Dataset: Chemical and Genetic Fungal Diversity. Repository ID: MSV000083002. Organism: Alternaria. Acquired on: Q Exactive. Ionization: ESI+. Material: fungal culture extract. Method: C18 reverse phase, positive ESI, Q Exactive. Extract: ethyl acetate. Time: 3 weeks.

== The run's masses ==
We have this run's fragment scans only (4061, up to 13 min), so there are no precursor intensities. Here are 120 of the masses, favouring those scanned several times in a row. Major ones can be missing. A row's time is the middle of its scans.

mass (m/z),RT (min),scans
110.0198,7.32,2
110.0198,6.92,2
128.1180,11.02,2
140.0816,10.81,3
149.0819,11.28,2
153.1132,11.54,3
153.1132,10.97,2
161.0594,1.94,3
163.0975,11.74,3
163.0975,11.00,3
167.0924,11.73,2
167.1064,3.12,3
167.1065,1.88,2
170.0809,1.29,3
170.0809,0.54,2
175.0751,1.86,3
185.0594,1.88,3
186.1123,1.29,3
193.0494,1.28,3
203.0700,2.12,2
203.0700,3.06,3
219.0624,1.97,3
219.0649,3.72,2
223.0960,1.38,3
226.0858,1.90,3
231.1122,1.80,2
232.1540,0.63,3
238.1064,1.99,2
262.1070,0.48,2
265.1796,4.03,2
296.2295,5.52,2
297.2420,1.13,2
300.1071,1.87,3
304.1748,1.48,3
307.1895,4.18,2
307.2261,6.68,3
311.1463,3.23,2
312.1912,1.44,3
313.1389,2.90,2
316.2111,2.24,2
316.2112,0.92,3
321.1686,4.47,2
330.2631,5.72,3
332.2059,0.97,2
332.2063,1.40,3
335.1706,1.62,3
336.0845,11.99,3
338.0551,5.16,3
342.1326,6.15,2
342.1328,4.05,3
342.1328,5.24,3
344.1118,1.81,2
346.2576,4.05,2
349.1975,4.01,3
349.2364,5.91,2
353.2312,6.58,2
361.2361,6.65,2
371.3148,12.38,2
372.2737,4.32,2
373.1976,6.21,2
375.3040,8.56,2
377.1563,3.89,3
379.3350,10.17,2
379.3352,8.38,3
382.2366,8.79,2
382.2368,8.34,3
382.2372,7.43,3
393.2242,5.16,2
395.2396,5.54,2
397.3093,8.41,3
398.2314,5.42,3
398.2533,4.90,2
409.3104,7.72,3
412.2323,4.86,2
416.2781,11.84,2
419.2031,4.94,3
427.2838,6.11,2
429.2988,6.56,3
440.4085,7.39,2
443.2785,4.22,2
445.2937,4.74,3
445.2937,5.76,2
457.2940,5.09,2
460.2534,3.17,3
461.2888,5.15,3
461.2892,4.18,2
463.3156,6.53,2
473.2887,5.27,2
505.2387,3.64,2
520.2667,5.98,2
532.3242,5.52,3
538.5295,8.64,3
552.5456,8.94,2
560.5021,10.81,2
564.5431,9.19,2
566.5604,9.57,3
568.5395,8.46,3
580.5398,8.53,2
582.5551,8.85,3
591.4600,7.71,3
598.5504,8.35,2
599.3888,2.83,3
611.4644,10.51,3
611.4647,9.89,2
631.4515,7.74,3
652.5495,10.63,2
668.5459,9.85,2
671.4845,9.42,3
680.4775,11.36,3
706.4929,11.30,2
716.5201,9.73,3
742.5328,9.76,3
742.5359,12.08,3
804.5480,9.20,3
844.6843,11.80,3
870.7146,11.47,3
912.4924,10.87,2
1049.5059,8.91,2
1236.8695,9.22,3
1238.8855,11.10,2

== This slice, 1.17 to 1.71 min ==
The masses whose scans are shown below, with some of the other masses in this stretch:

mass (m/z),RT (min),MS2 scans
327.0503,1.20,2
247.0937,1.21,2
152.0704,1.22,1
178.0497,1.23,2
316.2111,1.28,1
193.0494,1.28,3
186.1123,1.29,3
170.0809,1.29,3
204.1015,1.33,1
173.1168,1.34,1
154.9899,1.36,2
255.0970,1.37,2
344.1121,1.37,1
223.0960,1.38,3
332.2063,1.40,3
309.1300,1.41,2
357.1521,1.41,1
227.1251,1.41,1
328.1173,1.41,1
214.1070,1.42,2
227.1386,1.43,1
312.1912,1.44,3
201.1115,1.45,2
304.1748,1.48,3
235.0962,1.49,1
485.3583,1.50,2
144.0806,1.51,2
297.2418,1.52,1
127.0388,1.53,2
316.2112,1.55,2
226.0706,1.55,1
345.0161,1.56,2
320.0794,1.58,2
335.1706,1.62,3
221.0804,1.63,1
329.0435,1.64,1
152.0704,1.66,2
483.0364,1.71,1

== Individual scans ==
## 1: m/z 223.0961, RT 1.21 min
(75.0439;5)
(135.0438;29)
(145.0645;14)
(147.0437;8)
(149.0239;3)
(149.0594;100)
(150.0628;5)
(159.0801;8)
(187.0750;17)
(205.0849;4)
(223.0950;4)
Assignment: Composition C12H15O4+; not identified further. Estimated probability 1.00.
Peak formulas, by exact mass:
- m/z 75.0439 C3H7O2+ loss of C9H8O2
- m/z 135.0438 C8H7O2+ loss of C4H8O2
- m/z 145.0645 C10H9O+ loss of C2H6O3
- m/z 147.0437 C9H7O2+ loss of C3H8O2
- m/z 149.0594 C9H9O2+ loss of C3H6O2
- m/z 159.0801 C11H11O+ loss of CH2O2 + H2O
- m/z 187.0750 C12H11O2+ loss of 2 H2O
- m/z 205.0849 C12H13O3+ loss of H2O
- m/z 223.0950 C12H15O4+ precursor

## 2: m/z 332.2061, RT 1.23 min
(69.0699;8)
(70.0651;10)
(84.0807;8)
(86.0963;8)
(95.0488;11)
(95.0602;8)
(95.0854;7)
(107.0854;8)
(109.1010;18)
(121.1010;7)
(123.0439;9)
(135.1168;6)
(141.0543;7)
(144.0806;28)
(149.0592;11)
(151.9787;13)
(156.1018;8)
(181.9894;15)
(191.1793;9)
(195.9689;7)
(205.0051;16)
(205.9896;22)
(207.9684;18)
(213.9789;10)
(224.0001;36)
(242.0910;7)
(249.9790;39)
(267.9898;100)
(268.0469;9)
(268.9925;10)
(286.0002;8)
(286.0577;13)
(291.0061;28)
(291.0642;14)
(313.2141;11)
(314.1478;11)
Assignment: Ion formula probably C16H30NO6+. This scan alone may not settle the call. Much of the strong signal is not assigned to this ion.

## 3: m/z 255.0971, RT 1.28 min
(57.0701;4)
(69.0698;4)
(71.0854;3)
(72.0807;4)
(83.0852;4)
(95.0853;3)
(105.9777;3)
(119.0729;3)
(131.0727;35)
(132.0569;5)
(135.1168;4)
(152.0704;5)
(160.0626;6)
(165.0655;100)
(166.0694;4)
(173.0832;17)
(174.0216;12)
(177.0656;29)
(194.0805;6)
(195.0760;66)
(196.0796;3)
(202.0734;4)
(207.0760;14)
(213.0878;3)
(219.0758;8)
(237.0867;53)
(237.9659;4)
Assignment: Composition C11H15N2O5+; not identified further. Estimated probability 1.00. Likely class: Benzene and substituted derivatives.
Peak formulas, by exact mass:
- m/z 57.0701 C4H9+ loss of C7H6N2O5
- m/z 69.0698 C5H9+ loss of C6H6N2O5
- m/z 131.0727 C9H9N+•
- m/z 152.0704 C8H10NO2+ loss of C3H5NO3
- m/z 165.0655 C8H9N2O2+ loss of C3H6O3
- m/z 177.0656 C9H9N2O2+ loss of C2H6O3
- m/z 194.0805 C10H12NO3+ loss of CH3NO2
- m/z 195.0760 C9H11N2O3+ loss of C2H4O2
- m/z 207.0760 C10H11N2O3+ loss of CH4O2
- m/z 219.0758 C11H11N2O3+ loss of 2 H2O
- m/z 237.0867 C11H13N2O4+ loss of H2O

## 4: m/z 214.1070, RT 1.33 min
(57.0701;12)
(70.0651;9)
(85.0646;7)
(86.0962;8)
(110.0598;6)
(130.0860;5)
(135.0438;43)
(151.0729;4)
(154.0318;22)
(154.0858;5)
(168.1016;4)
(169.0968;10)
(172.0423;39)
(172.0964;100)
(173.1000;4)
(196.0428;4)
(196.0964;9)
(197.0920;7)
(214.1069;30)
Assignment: Composition C10H16NO4+; not identified further. Estimated probability 1.00.
Peak formulas, by exact mass:
- m/z 57.0701 C4H9+ loss of C6H7NO4
- m/z 70.0651 C4H8N+ loss of C6H8O4
- m/z 85.0646 C5H9O+ loss of C5H7NO3
- m/z 86.0962 C5H12N+ loss of C5H4O4
- m/z 110.0598 C6H8NO+ loss of C4H8O3
- m/z 130.0860 C6H12NO2+ loss of C4H4O2
- m/z 135.0438 C8H7O2+
- m/z 154.0858 C8H12NO2+ loss of C2H4O2
- m/z 168.1016 C9H14NO2+ loss of CH2O2
- m/z 172.0964 C8H14NO3+ loss of C2H2O
- m/z 196.0964 C10H14NO3+ loss of H2O
- m/z 214.1069 C10H16NO4+ precursor

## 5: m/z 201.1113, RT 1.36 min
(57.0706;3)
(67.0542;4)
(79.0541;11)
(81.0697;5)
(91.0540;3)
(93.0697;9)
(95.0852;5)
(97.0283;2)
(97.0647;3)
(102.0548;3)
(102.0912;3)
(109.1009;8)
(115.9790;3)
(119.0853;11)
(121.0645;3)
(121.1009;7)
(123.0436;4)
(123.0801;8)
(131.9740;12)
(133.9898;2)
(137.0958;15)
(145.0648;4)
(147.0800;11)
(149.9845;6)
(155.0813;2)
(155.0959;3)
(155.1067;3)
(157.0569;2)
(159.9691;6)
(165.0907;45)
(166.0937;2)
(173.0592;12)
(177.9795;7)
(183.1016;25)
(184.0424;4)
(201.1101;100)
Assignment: Composition C10H17O4+; not identified further. Estimated probability 1.00.
Peak formulas, by exact mass:
- m/z 57.0706 C4H9+ loss of C6H8O4
- m/z 67.0542 C5H7+ loss of C5H10O4
- m/z 79.0541 C6H7+ loss of C4H10O4
- m/z 81.0697 C6H9+ loss of C4H8O4
- m/z 91.0540 C7H7+
- m/z 93.0697 C7H9+ loss of C3H8O4
- m/z 95.0852 C7H11+ loss of C3H6O4
- m/z 97.0283 C5H5O2+ loss of C5H12O2
- m/z 97.0647 C6H9O+ loss of C4H8O3
- m/z 109.1009 C8H13+ loss of C2H4O4
- m/z 119.0853 C9H11+
- m/z 121.0645 C8H9O+
- m/z 123.0436 C7H7O2+
- m/z 123.0801 C8H11O+ loss of C2H6O3
- m/z 137.0958 C9H13O+ loss of CH2O2 + H2O
- m/z 147.0800 C10H11O+ loss of 3 H2O
- m/z 155.1067 C9H15O2+ loss of CH2O2
- m/z 165.0907 C10H13O2+ loss of 2 H2O
- m/z 183.1016 C10H15O3+ loss of H2O
- m/z 201.1101 C10H17O4+ precursor

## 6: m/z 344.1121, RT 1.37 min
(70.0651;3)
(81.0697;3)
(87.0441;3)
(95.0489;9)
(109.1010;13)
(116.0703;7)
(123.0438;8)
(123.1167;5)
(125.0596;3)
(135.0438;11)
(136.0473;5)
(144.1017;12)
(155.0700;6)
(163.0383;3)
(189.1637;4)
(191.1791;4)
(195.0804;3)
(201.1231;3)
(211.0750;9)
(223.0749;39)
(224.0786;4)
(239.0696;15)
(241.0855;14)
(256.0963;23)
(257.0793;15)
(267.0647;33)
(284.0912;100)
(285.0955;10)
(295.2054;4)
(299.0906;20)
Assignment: Composition C18H18NO6+; not identified further. Estimated probability 0.94.
Peak formulas, by exact mass:
- m/z 95.0489 C6H7O+
- m/z 109.1010 C8H13+
- m/z 116.0703 C5H10NO2+
- m/z 123.0438 C7H7O2+
- m/z 135.0438 C8H7O2+
- m/z 155.0700 C8H11O3+ loss of C10H7NO3
- m/z 211.0750 C14H11O2+ loss of C4H7NO4
- m/z 223.0749 C15H11O2+ loss of C3H7NO4
- m/z 239.0696 C15H11O3+ loss of C3H7NO3
- m/z 241.0855 C15H13O3+ loss of C3H5NO3
- m/z 256.0963 C15H14NO3+ loss of C3H4O3
- m/z 267.0647 C16H11O4+ loss of C2H7NO2
- m/z 284.0912 C16H14NO4+ loss of C2H4O2
- m/z 299.0906 C17H15O5+ loss of CH3NO

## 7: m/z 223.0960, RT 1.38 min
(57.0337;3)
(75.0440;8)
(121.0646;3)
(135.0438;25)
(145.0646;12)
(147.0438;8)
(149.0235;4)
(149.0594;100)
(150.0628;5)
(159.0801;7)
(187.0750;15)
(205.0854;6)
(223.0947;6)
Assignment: Composition C12H15O4+; not identified further. Estimated probability 1.00.
Peak formulas, by exact mass:
- m/z 75.0440 C3H7O2+ loss of C9H8O2
- m/z 135.0438 C8H7O2+ loss of C4H8O2
- m/z 145.0646 C10H9O+ loss of C2H6O3
- m/z 147.0438 C9H7O2+ loss of C3H8O2
- m/z 149.0235 C8H5O3+ loss of C4H10O
- m/z 149.0594 C9H9O2+ loss of C3H6O2
- m/z 159.0801 C11H11O+ loss of CH2O2 + H2O
- m/z 187.0750 C12H11O2+ loss of 2 H2O
- m/z 205.0854 C12H13O3+ loss of H2O
- m/z 223.0947 C12H15O4+ precursor

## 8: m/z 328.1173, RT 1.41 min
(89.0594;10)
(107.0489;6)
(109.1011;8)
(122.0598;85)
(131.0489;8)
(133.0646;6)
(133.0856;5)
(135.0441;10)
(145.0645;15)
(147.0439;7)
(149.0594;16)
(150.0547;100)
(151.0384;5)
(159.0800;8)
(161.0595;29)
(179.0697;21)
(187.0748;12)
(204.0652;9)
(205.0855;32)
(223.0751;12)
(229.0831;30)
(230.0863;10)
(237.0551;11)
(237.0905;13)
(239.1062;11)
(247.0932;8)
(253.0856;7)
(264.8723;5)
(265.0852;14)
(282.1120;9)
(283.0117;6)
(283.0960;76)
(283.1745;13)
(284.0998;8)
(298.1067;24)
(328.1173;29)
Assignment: C18H18NO5+; most likely C18H17NO5 as [M+H]+. No structure assigned. Estimated probability 0.92.
Peak formulas, by exact mass:
- m/z 107.0489 C7H7O+
- m/z 109.1011 C8H13+
- m/z 122.0598 C7H8NO+
- m/z 131.0489 C9H7O+ loss of C9H11NO4
- m/z 133.0646 C9H9O+ loss of C9H9NO4
- m/z 135.0441 C8H7O2+ loss of C10H11NO3
- m/z 145.0645 C10H9O+ loss of C8H9NO4
- m/z 147.0439 C9H7O2+ loss of C9H11NO3
- m/z 149.0594 C9H9O2+ loss of C9H9NO3
- m/z 150.0547 C8H8NO2+ loss of C10H10O3
- m/z 151.0384 C8H7O3+ loss of C10H11NO2
- m/z 159.0800 C11H11O+ loss of C7H7NO4
- m/z 161.0595 C10H9O2+ loss of C8H9NO3
- m/z 179.0697 C10H11O3+ loss of C8H7NO2
- m/z 187.0748 C12H11O2+ loss of C6H7NO3
- m/z 204.0652 C11H10NO3+ loss of C7H8O2
- m/z 205.0855 C12H13O3+ loss of C6H5NO2
- m/z 223.0751 C15H11O2+ loss of C3H7NO3
- m/z 237.0551 C15H9O3+ loss of C3H9NO2
- m/z 237.0905 C16H13O2+ loss of C2H5NO3
- m/z 239.1062 C16H15O2+ loss of C2H3NO3
- m/z 253.0856 C16H13O3+ loss of C2H5NO2
- m/z 265.0852 C17H13O3+ loss of CH5NO2
- m/z 282.1120 C17H16NO3+ loss of CH2O2
- m/z 283.0960 C17H15O4+ loss of CH3NO
- m/z 298.1067 C17H16NO4+ loss of CH2O
- m/z 328.1173 C18H18NO5+ precursor

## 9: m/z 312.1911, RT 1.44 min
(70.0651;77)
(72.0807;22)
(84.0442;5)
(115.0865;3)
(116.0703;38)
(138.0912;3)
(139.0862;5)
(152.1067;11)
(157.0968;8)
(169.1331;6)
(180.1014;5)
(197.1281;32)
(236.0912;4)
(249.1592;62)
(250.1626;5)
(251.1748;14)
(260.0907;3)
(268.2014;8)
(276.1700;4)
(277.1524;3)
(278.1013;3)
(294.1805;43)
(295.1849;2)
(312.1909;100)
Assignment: Ion formula probably C15H26N3O4+. Estimated probability 0.81.
Peak formulas, by exact mass:
- m/z 70.0651 C4H8N+
- m/z 72.0807 C4H10N+
- m/z 84.0442 C4H6NO+
- m/z 116.0703 C5H10NO2+ loss of C10H16N2O2
- m/z 139.0862 C7H11N2O+ loss of C8H15NO3
- m/z 152.1067 C9H14NO+ loss of C6H12N2O3
- m/z 157.0968 C7H13N2O2+ loss of C8H13NO2
- m/z 169.1331 C9H17N2O+ loss of C6H9NO3
- m/z 180.1014 C10H14NO2+ loss of C5H12N2O2
- m/z 197.1281 C10H17N2O2+ loss of C5H9NO2
- m/z 249.1592 C14H21N2O2+ loss of CH5NO2
- m/z 251.1748 C14H23N2O2+ loss of CH3NO2
- m/z 268.2014 C14H26N3O2+ loss of CO2
- m/z 276.1700 C15H22N3O2+ loss of 2 H2O
- m/z 294.1805 C15H24N3O3+ loss of H2O
- m/z 312.1909 C15H26N3O4+ precursor

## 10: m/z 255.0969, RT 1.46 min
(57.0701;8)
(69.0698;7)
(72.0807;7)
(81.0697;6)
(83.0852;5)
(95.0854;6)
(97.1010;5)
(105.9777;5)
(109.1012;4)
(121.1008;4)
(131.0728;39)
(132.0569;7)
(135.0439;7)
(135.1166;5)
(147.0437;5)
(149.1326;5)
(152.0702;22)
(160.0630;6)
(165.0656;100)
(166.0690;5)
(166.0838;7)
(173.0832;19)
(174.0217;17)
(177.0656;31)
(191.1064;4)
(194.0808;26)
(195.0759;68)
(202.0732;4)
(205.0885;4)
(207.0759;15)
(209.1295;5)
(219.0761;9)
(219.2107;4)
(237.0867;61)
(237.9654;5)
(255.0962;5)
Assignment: Composition C11H15N2O5+; not identified further. Estimated probability 1.00. Likely class: Benzene and substituted derivatives.
Peak formulas, by exact mass:
- m/z 57.0701 C4H9+ loss of C7H6N2O5
- m/z 69.0698 C5H9+ loss of C6H6N2O5
- m/z 72.0807 C4H10N+ loss of C7H5NO5
- m/z 81.0697 C6H9+ loss of C5H6N2O5
- m/z 83.0852 C6H11+ loss of C5H4N2O5
- m/z 95.0854 C7H11+ loss of C4H4N2O5
- m/z 97.1010 C7H13+ loss of C4H2N2O5
- m/z 105.9777 CNO5+ loss of C10H15N
- m/z 109.1012 C8H13+ loss of C3H2N2O5
- m/z 131.0728 C9H9N+•
- m/z 135.0439 C8H7O2+ loss of C3H8N2O3
- m/z 135.1166 C10H15+ loss of CN2O5
- m/z 147.0437 C9H7O2+ loss of C2H8N2O3
- m/z 152.0702 C8H10NO2+ loss of C3H5NO3
- m/z 165.0656 C8H9N2O2+ loss of C3H6O3
- m/z 177.0656 C9H9N2O2+ loss of C2H6O3
- m/z 194.0808 C10H12NO3+ loss of CH3NO2
- m/z 195.0759 C9H11N2O3+ loss of C2H4O2
- m/z 207.0759 C10H11N2O3+ loss of CH4O2
- m/z 219.0761 C11H11N2O3+ loss of 2 H2O
- m/z 237.0867 C11H13N2O4+ loss of H2O
- m/z 255.0962 C11H15N2O5+ precursor

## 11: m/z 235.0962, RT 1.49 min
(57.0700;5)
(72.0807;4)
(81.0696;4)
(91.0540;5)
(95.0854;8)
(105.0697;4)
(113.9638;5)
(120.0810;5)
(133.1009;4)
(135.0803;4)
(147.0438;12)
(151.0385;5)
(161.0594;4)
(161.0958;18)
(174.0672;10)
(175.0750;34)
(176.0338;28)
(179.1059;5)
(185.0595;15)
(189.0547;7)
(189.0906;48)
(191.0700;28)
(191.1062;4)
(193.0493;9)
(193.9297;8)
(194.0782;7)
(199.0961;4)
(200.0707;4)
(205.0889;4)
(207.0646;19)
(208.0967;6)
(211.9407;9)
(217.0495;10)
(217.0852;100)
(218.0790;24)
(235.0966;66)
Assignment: C13H15O4+; most likely C13H14O4 as [M+H]+. No structure assigned. Estimated probability 0.80.
Peak formulas, by exact mass:
- m/z 57.0700 C4H9+ loss of C9H6O4
- m/z 91.0540 C7H7+ loss of C6H8O4
- m/z 95.0854 C7H11+ loss of C6H4O4
- m/z 133.1009 C10H13+ loss of C3H2O4
- m/z 135.0803 C9H11O+ loss of C4H4O3
- m/z 147.0438 C9H7O2+ loss of C4H8O2
- m/z 151.0385 C8H7O3+ loss of C5H8O
- m/z 161.0594 C10H9O2+ loss of C3H6O2
- m/z 161.0958 C11H13O+ loss of C2H2O3
- m/z 174.0672 C11H10O2+•
- m/z 175.0750 C11H11O2+ loss of C2H4O2
- m/z 179.1059 C11H15O2+ loss of C2O2
- m/z 185.0595 C12H9O2+
- m/z 189.0547 C11H9O3+ loss of C2H6O
- m/z 189.0906 C12H13O2+ loss of CH2O2
- m/z 191.0700 C11H11O3+ loss of C2H4O
- m/z 191.1062 C12H15O2+ loss of CO2
- m/z 193.0493 C10H9O4+ loss of C3H6
- m/z 207.0646 C11H11O4+ loss of C2H4
- m/z 217.0852 C13H13O3+ loss of H2O
- m/z 235.0966 C13H15O4+ precursor

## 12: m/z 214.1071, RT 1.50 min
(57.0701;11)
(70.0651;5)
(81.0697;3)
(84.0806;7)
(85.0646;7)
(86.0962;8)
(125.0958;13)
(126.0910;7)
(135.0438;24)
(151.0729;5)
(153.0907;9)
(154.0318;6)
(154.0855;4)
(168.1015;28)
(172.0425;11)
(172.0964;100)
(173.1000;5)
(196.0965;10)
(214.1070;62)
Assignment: Composition C10H16NO4+; not identified further. Estimated probability 1.00.
Peak formulas, by exact mass:
- m/z 57.0701 C4H9+ loss of C6H7NO4
- m/z 70.0651 C4H8N+ loss of C6H8O4
- m/z 84.0806 C5H10N+ loss of C5H6O4
- m/z 85.0646 C5H9O+ loss of C5H7NO3
- m/z 86.0962 C5H12N+ loss of C5H4O4
- m/z 125.0958 C8H13O+ loss of C2H3NO3
- m/z 126.0910 C7H12NO+ loss of C3H4O3
- m/z 135.0438 C8H7O2+
- m/z 153.0907 C9H13O2+ loss of CH3NO2
- m/z 154.0855 C8H12NO2+ loss of C2H4O2
- m/z 168.1015 C9H14NO2+ loss of CH2O2
- m/z 172.0964 C8H14NO3+ loss of C2H2O
- m/z 196.0965 C10H14NO3+ loss of H2O
- m/z 214.1070 C10H16NO4+ precursor

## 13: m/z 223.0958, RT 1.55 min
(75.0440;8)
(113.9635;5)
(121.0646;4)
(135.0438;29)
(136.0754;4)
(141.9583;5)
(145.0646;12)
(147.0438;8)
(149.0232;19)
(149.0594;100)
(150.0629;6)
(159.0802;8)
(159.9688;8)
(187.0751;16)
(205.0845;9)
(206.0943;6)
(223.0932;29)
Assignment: C12H15O4+; most likely C12H14O4 as [M+H]+. No structure assigned. Estimated probability 0.86.
Peak formulas, by exact mass:
- m/z 75.0440 C3H7O2+ loss of C9H8O2
- m/z 135.0438 C8H7O2+ loss of C4H8O2
- m/z 145.0646 C10H9O+ loss of C2H6O3
- m/z 147.0438 C9H7O2+ loss of C3H8O2
- m/z 149.0232 C8H5O3+ loss of C4H10O
- m/z 149.0594 C9H9O2+ loss of C3H6O2
- m/z 159.0802 C11H11O+ loss of CH2O2 + H2O
- m/z 187.0751 C12H11O2+ loss of 2 H2O
- m/z 205.0845 C12H13O3+ loss of H2O

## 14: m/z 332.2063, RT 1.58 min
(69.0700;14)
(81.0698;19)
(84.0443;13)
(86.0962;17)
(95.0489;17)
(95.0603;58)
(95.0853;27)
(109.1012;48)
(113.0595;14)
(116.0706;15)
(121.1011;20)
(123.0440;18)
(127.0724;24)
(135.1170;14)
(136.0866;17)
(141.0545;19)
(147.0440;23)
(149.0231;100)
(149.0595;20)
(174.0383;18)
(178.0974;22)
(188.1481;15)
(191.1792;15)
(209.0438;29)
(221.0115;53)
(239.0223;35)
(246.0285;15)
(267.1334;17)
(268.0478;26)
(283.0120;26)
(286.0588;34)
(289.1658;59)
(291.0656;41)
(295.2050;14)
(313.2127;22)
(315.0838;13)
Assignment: Ion formula probably C16H30NO6+. This scan alone may not settle the call.

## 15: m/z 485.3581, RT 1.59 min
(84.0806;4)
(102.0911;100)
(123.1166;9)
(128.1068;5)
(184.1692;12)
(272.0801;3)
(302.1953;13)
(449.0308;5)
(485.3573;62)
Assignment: Likely CC1(C)CC(OC(=O)CCC(=O)OC2CC(C)(C)N(CCO)C(C)(C)C2)CC(C)(C)N1CCO (C26H48N2O6, [M+H]+). Estimated probability 0.71. Likely class: Piperidines.
Peak formulas, by exact mass:
- m/z 84.0806 C5H10N+ tetrahydropyridinium (piperidine type)
- m/z 102.0911 C5H12NO+
- m/z 123.1166 C9H15+
- m/z 128.1068 C7H14NO+
- m/z 184.1692 C11H22NO+
- m/z 302.1953 C15H28NO5+ loss of C11H21NO
- m/z 485.3573 C26H49N2O6+ precursor
Candidates for C26H48N2O6 [M+H]+, with the chance of each:
- 0.71 CC1(C)CC(OC(=O)CCC(=O)OC2CC(C)(C)N(CCO)C(C)(C)C2)CC(C)(C)N1CCO
- 0.04 CCON1C(C)(C)CC(OC(=O)CCC(=O)OC2CC(C)(C)N(OCC)C(C)(C)C2)CC1(C)C
- 0.25 none of these

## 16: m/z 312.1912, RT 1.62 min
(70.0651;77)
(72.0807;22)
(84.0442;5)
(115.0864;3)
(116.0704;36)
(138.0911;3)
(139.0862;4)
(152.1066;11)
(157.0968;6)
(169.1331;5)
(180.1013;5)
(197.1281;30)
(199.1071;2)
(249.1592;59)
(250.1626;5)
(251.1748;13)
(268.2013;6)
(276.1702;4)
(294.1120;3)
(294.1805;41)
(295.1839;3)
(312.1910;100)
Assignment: Ion formula probably C15H26N3O4+. Estimated probability 0.81.
Peak formulas, by exact mass:
- m/z 70.0651 C4H8N+
- m/z 72.0807 C4H10N+
- m/z 84.0442 C4H6NO+
- m/z 116.0704 C5H10NO2+ loss of C10H16N2O2
- m/z 139.0862 C7H11N2O+ loss of C8H15NO3
- m/z 152.1066 C9H14NO+ loss of C6H12N2O3
- m/z 157.0968 C7H13N2O2+ loss of C8H13NO2
- m/z 169.1331 C9H17N2O+ loss of C6H9NO3
- m/z 180.1013 C10H14NO2+ loss of C5H12N2O2
- m/z 197.1281 C10H17N2O2+ loss of C5H9NO2
- m/z 249.1592 C14H21N2O2+ loss of CH5NO2
- m/z 251.1748 C14H23N2O2+ loss of CH3NO2
- m/z 268.2013 C14H26N3O2+ loss of CO2
- m/z 276.1702 C15H22N3O2+ loss of 2 H2O
- m/z 294.1805 C15H24N3O3+ loss of H2O
- m/z 312.1910 C15H26N3O4+ precursor

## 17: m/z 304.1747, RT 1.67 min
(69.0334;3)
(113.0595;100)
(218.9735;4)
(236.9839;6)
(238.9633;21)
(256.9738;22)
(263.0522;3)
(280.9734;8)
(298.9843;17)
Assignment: Tentatively C=C(C)C(=O)OCCOCCOCCOC(=O)C(=C)C (C14H22O6, [M+NH4]+). Estimated probability 0.64. Likely class: Carboxylic acids and derivatives.
Peak formulas, by exact mass:
- m/z 113.0595 C6H9O2+ loss of C8H17NO4
Candidates for C14H22O6 [M+NH4]+, with the chance of each:
- 0.64 C=C(C)C(=O)OCCOCCOCCOC(=O)C(=C)C
- 0.36 none of these

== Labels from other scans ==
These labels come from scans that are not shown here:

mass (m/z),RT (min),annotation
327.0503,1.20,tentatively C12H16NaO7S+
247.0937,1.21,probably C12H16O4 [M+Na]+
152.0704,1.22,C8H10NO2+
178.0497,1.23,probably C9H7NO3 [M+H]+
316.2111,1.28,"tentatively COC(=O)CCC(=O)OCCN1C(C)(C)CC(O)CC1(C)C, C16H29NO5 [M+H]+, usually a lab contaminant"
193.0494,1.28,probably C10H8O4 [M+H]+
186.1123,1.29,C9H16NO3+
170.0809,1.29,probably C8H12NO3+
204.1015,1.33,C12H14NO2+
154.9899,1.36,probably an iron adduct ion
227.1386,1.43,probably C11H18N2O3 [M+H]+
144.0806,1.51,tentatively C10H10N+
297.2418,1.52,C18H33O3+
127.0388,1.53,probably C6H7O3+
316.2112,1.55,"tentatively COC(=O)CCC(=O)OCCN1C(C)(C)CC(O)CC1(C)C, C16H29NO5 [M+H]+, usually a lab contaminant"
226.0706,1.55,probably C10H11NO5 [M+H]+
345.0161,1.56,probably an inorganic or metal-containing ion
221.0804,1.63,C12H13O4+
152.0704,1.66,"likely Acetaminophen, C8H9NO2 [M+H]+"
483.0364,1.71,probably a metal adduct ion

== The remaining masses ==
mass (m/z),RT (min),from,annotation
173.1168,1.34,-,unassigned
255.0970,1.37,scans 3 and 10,C11H15N2O5+
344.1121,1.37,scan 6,C18H18NO6+
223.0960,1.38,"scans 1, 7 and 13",probably C12H14O4 [M+H]+
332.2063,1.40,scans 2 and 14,tentatively C16H30NO6+ (the spectrum may be mixed)
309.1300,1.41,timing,"probably [M+Na]+ of the molecule that gives 304.1748 (tentatively C=C(C)C(=O)OCCOCCOCCOC(=O)C(=C)C), usually a lab contaminant"
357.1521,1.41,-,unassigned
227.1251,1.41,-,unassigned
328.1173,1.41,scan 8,probably C18H17NO5 [M+H]+
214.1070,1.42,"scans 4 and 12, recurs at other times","C10H16NO4+ (perhaps background, or a peak's tail)"
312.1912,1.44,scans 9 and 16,tentatively C15H26N3O4+
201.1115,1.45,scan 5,C10H17O4+
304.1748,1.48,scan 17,"tentatively C=C(C)C(=O)OCCOCCOCCOC(=O)C(=C)C, C14H22O6 [M+NH4]+, usually a lab contaminant"
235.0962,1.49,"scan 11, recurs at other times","probably C13H14O4 [M+H]+ (perhaps background, or a peak's tail)"
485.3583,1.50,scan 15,"likely CC1(C)CC(OC(=O)CCC(=O)OC2CC(C)(C)N(CCO)C(C)(C)C2)CC(C)(C)N1CCO, C26H48N2O6 [M+H]+, usually a lab contaminant"
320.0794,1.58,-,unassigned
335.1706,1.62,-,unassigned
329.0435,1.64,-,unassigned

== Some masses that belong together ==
- At 1.48 min, 2 masses probably come from one molecule, tentatively C=C(C)C(=O)OCCOCCOCCOC(=O)C(=C)C (C14H22O6), usually a lab contaminant: 304.1748 [M+NH4]+ and 309.1300 [M+Na]+.